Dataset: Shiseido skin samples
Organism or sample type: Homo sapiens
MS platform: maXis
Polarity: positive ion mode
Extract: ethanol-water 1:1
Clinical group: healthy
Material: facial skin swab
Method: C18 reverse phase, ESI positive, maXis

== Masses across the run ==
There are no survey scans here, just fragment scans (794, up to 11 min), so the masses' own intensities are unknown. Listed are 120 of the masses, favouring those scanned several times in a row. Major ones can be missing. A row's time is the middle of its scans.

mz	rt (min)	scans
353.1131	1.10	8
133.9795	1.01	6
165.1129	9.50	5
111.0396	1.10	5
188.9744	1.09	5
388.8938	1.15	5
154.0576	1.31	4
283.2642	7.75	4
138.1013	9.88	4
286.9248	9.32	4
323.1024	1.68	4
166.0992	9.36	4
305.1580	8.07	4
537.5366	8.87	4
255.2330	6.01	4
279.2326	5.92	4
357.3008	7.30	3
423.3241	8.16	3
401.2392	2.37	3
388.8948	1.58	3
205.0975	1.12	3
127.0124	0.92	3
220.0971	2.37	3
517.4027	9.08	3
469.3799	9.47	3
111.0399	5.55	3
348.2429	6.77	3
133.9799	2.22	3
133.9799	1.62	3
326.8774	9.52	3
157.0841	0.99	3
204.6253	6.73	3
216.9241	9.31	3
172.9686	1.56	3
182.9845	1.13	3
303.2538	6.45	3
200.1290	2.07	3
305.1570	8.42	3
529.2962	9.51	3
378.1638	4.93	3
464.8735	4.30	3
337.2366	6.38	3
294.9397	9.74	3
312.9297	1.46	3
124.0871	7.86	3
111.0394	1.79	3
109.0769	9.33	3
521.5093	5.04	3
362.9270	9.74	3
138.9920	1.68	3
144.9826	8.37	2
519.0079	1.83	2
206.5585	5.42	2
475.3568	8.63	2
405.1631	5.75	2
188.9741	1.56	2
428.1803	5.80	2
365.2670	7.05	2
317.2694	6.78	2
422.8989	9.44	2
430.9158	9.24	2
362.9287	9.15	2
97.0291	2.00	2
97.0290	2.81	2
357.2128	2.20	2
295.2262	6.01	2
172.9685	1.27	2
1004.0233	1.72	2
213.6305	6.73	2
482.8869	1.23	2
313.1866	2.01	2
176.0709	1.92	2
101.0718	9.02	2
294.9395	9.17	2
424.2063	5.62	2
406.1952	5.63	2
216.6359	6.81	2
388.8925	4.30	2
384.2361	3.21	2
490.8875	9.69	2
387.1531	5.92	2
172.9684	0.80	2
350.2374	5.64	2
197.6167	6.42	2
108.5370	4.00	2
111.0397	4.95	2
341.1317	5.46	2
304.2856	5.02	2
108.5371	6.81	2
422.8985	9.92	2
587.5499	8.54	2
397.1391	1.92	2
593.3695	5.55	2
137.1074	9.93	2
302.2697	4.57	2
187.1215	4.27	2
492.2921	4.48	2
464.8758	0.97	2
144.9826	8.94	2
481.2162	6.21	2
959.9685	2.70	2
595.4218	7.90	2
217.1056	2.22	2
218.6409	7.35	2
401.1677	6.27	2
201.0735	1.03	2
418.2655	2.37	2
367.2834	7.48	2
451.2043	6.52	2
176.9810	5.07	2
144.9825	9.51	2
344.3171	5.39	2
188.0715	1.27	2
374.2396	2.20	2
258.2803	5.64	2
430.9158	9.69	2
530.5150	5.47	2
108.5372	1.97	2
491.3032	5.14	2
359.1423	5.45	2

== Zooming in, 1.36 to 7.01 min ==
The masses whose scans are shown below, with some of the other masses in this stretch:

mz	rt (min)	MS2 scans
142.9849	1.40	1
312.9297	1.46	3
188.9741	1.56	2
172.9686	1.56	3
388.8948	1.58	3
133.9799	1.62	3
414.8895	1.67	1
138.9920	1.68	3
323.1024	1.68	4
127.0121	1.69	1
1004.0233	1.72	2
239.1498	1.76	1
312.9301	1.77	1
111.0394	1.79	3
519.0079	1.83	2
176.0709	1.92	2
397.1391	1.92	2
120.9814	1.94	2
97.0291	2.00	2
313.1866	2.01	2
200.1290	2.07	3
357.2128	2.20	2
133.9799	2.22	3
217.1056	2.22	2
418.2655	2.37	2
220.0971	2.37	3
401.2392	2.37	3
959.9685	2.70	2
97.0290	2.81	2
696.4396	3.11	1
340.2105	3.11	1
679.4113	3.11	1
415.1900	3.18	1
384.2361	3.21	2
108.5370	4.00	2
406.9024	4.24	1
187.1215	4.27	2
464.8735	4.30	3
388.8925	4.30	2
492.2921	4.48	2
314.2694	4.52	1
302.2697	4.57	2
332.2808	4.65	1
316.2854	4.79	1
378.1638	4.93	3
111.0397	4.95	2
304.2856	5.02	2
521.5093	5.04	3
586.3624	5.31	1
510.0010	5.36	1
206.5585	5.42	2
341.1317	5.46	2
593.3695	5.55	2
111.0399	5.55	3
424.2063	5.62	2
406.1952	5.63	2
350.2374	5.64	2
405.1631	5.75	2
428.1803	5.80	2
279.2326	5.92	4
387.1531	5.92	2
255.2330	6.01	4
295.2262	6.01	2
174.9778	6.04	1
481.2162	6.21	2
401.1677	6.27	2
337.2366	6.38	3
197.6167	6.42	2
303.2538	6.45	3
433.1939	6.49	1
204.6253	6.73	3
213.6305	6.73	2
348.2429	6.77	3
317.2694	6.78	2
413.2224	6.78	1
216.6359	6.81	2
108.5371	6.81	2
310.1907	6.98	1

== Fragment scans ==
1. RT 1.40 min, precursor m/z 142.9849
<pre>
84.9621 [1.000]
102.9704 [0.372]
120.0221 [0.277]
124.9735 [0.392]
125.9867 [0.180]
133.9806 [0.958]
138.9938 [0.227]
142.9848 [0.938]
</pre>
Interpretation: Reads as inorganic or metal-containing ion.

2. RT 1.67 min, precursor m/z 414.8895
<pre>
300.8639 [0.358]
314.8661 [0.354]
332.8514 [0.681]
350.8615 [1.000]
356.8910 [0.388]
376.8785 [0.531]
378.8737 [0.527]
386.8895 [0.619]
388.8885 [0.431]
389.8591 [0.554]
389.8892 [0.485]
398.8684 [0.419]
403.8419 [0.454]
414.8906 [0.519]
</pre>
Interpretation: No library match. No confident formula.

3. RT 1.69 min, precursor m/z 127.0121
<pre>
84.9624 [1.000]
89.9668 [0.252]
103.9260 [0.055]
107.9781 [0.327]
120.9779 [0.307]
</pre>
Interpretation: Reads as inorganic or metal-containing ion.

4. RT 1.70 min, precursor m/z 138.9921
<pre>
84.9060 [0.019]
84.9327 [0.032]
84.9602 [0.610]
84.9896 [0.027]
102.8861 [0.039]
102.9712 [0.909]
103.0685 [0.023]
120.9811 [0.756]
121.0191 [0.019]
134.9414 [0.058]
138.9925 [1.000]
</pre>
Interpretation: Reads as calcium adduct ion (CaCH7O5+).

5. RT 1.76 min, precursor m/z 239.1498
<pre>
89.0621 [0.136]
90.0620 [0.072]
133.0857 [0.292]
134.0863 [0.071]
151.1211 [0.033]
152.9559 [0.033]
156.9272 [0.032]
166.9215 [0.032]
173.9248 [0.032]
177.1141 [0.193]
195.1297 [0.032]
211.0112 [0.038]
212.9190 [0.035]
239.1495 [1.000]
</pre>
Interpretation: Likely pentaethylene glycol, OCCOCCOCCOCCOCCO or a close isomer (C10H22O6, [M+H]+).

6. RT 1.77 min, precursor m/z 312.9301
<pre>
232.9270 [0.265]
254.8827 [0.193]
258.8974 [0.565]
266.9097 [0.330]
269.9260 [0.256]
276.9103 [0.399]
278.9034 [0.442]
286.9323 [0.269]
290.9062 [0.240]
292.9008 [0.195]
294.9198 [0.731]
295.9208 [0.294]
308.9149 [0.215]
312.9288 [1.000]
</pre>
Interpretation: Reads as inorganic or metal-containing ion. A better scan would help confirm this.

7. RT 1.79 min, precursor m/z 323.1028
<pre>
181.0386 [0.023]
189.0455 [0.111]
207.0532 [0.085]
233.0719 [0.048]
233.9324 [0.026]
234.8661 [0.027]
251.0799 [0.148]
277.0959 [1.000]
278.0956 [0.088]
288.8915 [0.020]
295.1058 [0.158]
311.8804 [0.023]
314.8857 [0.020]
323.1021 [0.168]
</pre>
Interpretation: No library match. Tentative formulas, best first: C18H15N2O4+ 0.88. Top candidate: [M+H]+ of C18H14N2O4. Under C18H15N2O4+: fragments: 295.1058 C17H15N2O3+, 277.0959 C17H13N2O2+, 251.0799 C15H11N2O2+, 233.0719 C15H9N2O+. Mass differences fit CO to 295.1058, CH2O2 to 277.0959.

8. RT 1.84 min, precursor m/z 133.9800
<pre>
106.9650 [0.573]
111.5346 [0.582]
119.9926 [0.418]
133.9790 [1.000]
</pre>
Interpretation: Reads as inorganic or metal-containing ion. A better scan would help confirm this.

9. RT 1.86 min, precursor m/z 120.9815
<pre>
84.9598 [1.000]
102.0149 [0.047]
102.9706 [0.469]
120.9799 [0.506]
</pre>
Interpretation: Reads as inorganic or metal-containing ion. A better scan would help confirm this.

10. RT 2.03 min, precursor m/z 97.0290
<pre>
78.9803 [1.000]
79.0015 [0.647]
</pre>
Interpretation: Best ion formula, uncertain: C5H5O2+. May be an in-source fragment.

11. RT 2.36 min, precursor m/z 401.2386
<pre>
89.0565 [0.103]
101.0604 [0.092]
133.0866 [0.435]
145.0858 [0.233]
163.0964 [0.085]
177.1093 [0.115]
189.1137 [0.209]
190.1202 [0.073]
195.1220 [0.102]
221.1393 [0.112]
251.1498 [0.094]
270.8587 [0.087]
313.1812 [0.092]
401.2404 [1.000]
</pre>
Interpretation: C17H37O10+; most likely C17H36O10 as [M+H]+. No structure assigned.
Peak formulas, by exact mass: 401.2404 = C17H37O10+ (precursor); 251.1498 = C11H23O6+ (C6H14O4 lost); 221.1393 = C10H21O5+ (C7H16O5 lost); 195.1220 = C8H19O5+; 189.1137 = C9H17O4+; 163.0964 = C7H15O4+; 145.0858 = C7H13O3+; 133.0866 = C6H13O3+; 101.0604 = C5H9O2+

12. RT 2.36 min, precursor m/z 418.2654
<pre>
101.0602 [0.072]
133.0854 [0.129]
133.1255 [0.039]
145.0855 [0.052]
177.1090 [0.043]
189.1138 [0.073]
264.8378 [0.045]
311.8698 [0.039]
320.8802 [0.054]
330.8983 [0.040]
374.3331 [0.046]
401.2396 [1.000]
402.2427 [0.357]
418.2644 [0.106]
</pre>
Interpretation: Comes out with scan 11, and together they fit one molecule, C17H36O10, as [M+H]+ there and [M+NH4]+ here. That would make the ion C17H40NO10+.
Peak formulas, by exact mass: 418.2644 = C17H40NO10+ (precursor); 401.2396 = C17H37O10+ (NH3 lost); 189.1138 = C9H17O4+; 145.0855 = C7H13O3+; 133.0854 = C6H13O3+; 101.0602 = C5H9O2+

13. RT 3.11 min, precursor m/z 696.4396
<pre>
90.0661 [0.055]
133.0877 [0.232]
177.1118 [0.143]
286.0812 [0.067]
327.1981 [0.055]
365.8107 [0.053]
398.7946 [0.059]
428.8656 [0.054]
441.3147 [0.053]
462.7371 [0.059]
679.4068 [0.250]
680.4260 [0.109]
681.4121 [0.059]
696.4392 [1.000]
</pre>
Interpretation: Likely HO-PEG15-OH, OCCOCCOCCOCCOCCOCCOCCOCCOCCOCCOCCOCCOCCOCCOCCO (C30H62O16, [M+NH4]+).

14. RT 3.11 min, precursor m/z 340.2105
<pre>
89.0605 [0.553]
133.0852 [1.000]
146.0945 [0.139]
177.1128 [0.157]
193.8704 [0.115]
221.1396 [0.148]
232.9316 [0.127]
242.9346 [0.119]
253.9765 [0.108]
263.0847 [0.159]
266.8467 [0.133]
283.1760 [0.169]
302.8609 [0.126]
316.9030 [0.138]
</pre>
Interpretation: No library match. Tentative formulas, best first: C18H30NO5+ 0.28. By mass alone: 89.0605 C4H9O2+. Possible markers: 89.0605 (polyethylene glycol unit).

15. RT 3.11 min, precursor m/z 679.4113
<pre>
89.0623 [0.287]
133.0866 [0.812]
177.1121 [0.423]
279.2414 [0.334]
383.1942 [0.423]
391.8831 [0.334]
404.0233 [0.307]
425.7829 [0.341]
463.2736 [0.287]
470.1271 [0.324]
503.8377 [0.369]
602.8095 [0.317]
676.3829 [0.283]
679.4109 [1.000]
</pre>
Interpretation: Appears at about the same time as scan 13, and the two masses fit one molecule, C30H62O16, as [M+NH4]+ there and [M+H]+ here. The ion is then C30H63O16+.

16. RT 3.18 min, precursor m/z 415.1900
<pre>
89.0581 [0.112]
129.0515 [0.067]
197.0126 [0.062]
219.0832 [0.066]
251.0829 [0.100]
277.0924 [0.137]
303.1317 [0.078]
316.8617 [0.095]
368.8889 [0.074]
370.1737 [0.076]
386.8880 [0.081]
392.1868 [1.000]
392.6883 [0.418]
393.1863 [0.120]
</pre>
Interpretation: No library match. No confident formula. By mass alone: 89.0581 C4H9O2+.

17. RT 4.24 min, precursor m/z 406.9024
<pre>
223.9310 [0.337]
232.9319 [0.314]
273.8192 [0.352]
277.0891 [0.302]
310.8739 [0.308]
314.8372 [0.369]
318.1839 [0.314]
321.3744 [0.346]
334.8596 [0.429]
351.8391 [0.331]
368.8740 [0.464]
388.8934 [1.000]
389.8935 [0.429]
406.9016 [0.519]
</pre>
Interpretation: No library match. No confident formula. Mass differences fit H2O to 388.8934.

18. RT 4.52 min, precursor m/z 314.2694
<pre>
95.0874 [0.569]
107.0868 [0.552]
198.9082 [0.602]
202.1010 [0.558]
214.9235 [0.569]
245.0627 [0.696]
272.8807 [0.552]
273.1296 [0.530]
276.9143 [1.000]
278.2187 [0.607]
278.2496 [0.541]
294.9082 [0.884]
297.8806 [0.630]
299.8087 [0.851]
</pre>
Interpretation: Best ion formula, uncertain: C18H36NO3+. Much of the strong signal is not assigned to this ion.

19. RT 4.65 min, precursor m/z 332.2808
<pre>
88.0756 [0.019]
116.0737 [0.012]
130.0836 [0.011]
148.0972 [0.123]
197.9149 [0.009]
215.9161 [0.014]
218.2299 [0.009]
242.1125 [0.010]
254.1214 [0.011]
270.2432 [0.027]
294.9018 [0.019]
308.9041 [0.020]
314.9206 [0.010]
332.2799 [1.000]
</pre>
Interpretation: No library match. No confident formula. By mass alone: 88.0756 C4H10NO+.

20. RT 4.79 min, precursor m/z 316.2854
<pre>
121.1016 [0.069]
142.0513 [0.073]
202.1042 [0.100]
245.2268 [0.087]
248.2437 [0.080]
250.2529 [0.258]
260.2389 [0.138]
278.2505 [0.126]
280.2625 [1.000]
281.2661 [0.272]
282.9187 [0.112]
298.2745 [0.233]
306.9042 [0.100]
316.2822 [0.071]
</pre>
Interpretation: The ion is C18H38NO3+.
Peak formulas, by exact mass: 316.2822 = C18H38NO3+ (precursor); 298.2745 = C18H36NO2+ (H2O lost); 280.2625 = C18H34NO+ (2 H2O lost); 250.2529 = C17H32N+; 245.2268 = C18H29+; 121.1016 = C9H13+

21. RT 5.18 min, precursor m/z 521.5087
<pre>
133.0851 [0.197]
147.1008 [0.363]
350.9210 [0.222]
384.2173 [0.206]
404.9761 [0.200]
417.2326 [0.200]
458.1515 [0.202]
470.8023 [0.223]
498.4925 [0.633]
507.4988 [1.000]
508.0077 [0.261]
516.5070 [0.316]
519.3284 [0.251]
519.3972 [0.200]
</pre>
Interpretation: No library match. No confident formula.

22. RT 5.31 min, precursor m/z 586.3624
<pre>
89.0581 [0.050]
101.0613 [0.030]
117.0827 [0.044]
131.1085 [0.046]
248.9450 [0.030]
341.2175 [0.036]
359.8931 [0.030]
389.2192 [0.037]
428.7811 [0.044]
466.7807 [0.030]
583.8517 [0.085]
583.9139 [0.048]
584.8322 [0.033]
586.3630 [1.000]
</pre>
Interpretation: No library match. No confident formula. By mass alone: 131.1085 C7H15O2+, 101.0613 C5H9O2+, 89.0581 C4H9O2+. Possible markers: 89.0581 (polyethylene glycol unit).

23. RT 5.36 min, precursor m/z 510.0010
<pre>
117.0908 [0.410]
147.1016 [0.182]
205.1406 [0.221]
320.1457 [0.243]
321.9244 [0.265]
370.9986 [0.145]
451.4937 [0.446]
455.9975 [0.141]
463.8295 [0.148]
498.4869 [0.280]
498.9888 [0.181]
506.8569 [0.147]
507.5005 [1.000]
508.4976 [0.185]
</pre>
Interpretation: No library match. No confident formula.

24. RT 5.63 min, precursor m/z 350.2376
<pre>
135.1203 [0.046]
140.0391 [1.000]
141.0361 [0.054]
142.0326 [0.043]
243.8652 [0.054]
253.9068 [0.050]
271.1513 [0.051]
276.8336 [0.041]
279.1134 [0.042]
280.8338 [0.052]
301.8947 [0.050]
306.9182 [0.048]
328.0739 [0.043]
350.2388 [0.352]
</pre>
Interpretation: [M+H]+ of C17H35NO4S; a weak lead is 2-[methyl(tetradecanoyl)amino]ethanesulfonic acid, CCCCCCCCCCCCCC(=O)N(C)CCS(=O)(=O)O or something close to it. A better scan would help confirm this.
Peak formulas, by exact mass: 350.2388 = C17H36NO4S+ (precursor); 142.0326 = C6H8NOS+; 141.0361 = C7H9OS+; 140.0391 = C3H10NO3S+

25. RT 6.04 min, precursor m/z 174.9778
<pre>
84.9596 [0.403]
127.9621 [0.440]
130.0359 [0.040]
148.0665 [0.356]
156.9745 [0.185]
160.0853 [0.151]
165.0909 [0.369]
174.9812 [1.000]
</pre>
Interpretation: Reads as inorganic or metal-containing ion. A better scan would help confirm this.

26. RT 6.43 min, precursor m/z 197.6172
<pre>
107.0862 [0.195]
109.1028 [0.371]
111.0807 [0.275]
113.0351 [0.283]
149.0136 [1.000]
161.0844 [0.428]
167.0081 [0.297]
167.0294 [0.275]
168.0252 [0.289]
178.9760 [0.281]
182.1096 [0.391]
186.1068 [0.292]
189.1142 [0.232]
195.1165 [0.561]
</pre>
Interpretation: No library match. No confident formula.

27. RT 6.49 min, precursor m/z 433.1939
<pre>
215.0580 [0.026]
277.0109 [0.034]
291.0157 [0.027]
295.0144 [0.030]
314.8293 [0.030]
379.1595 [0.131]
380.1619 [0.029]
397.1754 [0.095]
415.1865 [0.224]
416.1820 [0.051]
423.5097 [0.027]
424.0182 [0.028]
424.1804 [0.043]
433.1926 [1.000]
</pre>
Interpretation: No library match. Tentative formulas, best first: C17H29N4O9+ 0.13; C22H29N2O7+ 0.10. Mass differences fit H2O to 415.1865, 2 H2O to 397.1754, 3 H2O to 379.1595.

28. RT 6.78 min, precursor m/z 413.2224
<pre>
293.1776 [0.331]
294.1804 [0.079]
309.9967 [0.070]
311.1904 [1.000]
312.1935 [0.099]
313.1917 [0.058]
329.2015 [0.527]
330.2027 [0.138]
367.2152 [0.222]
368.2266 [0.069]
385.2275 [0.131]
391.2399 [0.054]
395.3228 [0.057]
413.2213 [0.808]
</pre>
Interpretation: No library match. Tentative formulas, best first: C19H33N4O4S+ 0.10. Mass differences fit CO to 385.2275, CH2O2 to 367.2152.

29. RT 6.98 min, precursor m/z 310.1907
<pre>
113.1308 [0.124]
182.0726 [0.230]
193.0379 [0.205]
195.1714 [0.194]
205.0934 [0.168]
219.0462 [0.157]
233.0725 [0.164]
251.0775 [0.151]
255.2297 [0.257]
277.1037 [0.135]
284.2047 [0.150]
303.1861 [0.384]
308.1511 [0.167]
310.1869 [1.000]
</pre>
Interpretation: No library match. No confident formula. By mass alone: 113.1308 C8H17+.

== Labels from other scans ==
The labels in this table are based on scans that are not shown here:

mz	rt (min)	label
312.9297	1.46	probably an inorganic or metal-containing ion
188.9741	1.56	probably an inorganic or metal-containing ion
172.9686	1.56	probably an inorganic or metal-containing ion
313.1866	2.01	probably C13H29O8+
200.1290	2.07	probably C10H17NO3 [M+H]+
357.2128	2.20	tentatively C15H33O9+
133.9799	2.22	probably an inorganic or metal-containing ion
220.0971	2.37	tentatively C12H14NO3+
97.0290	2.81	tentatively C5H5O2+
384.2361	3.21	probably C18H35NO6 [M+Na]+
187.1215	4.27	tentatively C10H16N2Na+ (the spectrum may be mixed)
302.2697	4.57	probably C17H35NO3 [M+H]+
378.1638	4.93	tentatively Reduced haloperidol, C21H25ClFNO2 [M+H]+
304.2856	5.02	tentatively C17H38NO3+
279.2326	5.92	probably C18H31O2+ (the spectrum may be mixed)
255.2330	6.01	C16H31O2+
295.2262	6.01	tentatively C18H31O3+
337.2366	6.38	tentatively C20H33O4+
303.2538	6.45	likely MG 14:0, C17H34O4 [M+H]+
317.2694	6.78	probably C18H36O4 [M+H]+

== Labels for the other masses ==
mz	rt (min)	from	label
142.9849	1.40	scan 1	probably an inorganic or metal-containing ion
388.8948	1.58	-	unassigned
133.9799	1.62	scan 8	probably an inorganic or metal-containing ion
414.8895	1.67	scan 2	unassigned
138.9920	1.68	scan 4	probably a calcium adduct ion
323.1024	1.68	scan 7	unassigned
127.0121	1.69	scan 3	probably an inorganic or metal-containing ion
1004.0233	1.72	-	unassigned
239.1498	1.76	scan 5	likely pentaethylene glycol or an isomer, C10H22O6 [M+H]+, usually a lab contaminant
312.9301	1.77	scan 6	probably an inorganic or metal-containing ion
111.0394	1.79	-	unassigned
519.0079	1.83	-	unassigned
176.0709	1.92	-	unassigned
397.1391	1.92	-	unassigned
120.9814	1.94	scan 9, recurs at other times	probably an inorganic or metal-containing ion (perhaps background, or a peak's tail)
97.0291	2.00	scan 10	tentatively C5H5O2+
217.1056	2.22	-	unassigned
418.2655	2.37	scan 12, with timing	probably [M+NH4]+ of the molecule that gives 401.2392 (C17H36O10)
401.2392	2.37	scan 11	probably C17H36O10 [M+H]+
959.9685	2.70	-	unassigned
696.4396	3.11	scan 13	likely HO-PEG15-OH, C30H62O16 [M+NH4]+, usually a lab contaminant
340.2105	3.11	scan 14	unassigned
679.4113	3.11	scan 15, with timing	probably [M+H]+ of the molecule that gives 696.4396 (likely HO-PEG15-OH), usually a lab contaminant
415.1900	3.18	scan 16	unassigned
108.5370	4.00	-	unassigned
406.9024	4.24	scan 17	unassigned
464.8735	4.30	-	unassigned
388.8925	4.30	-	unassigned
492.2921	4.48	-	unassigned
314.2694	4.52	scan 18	tentatively C18H36NO3+ (the spectrum may be mixed)
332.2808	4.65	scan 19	unassigned
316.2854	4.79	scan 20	C18H38NO3+
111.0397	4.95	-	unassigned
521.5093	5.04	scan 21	unassigned
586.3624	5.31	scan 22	unassigned
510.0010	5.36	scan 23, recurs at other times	unassigned (perhaps background, or a peak's tail)
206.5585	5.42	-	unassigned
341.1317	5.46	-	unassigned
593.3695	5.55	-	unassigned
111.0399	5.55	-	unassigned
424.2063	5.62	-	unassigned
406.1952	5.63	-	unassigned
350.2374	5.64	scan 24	tentatively 2-[methyl(tetradecanoyl)amino]ethanesulfonic acid or an isomer, C17H35NO4S [M+H]+
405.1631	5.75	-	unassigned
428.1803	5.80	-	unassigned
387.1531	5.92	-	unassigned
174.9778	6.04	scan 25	probably an inorganic or metal-containing ion
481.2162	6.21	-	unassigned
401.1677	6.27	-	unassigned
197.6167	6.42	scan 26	unassigned
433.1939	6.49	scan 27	unassigned
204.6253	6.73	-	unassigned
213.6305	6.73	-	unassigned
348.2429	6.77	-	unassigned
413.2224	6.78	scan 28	unassigned
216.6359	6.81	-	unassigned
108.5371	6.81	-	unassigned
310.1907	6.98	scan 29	unassigned

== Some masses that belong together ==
- At 2.37 min, 2 masses probably come from one molecule, C17H36O10: 401.2392 [M+H]+ and 418.2655 [M+NH4]+.
- At 3.11 min, 2 masses probably come from one molecule, likely HO-PEG15-OH (C30H62O16), usually a lab contaminant: 696.4396 [M+NH4]+ and 679.4113 [M+H]+.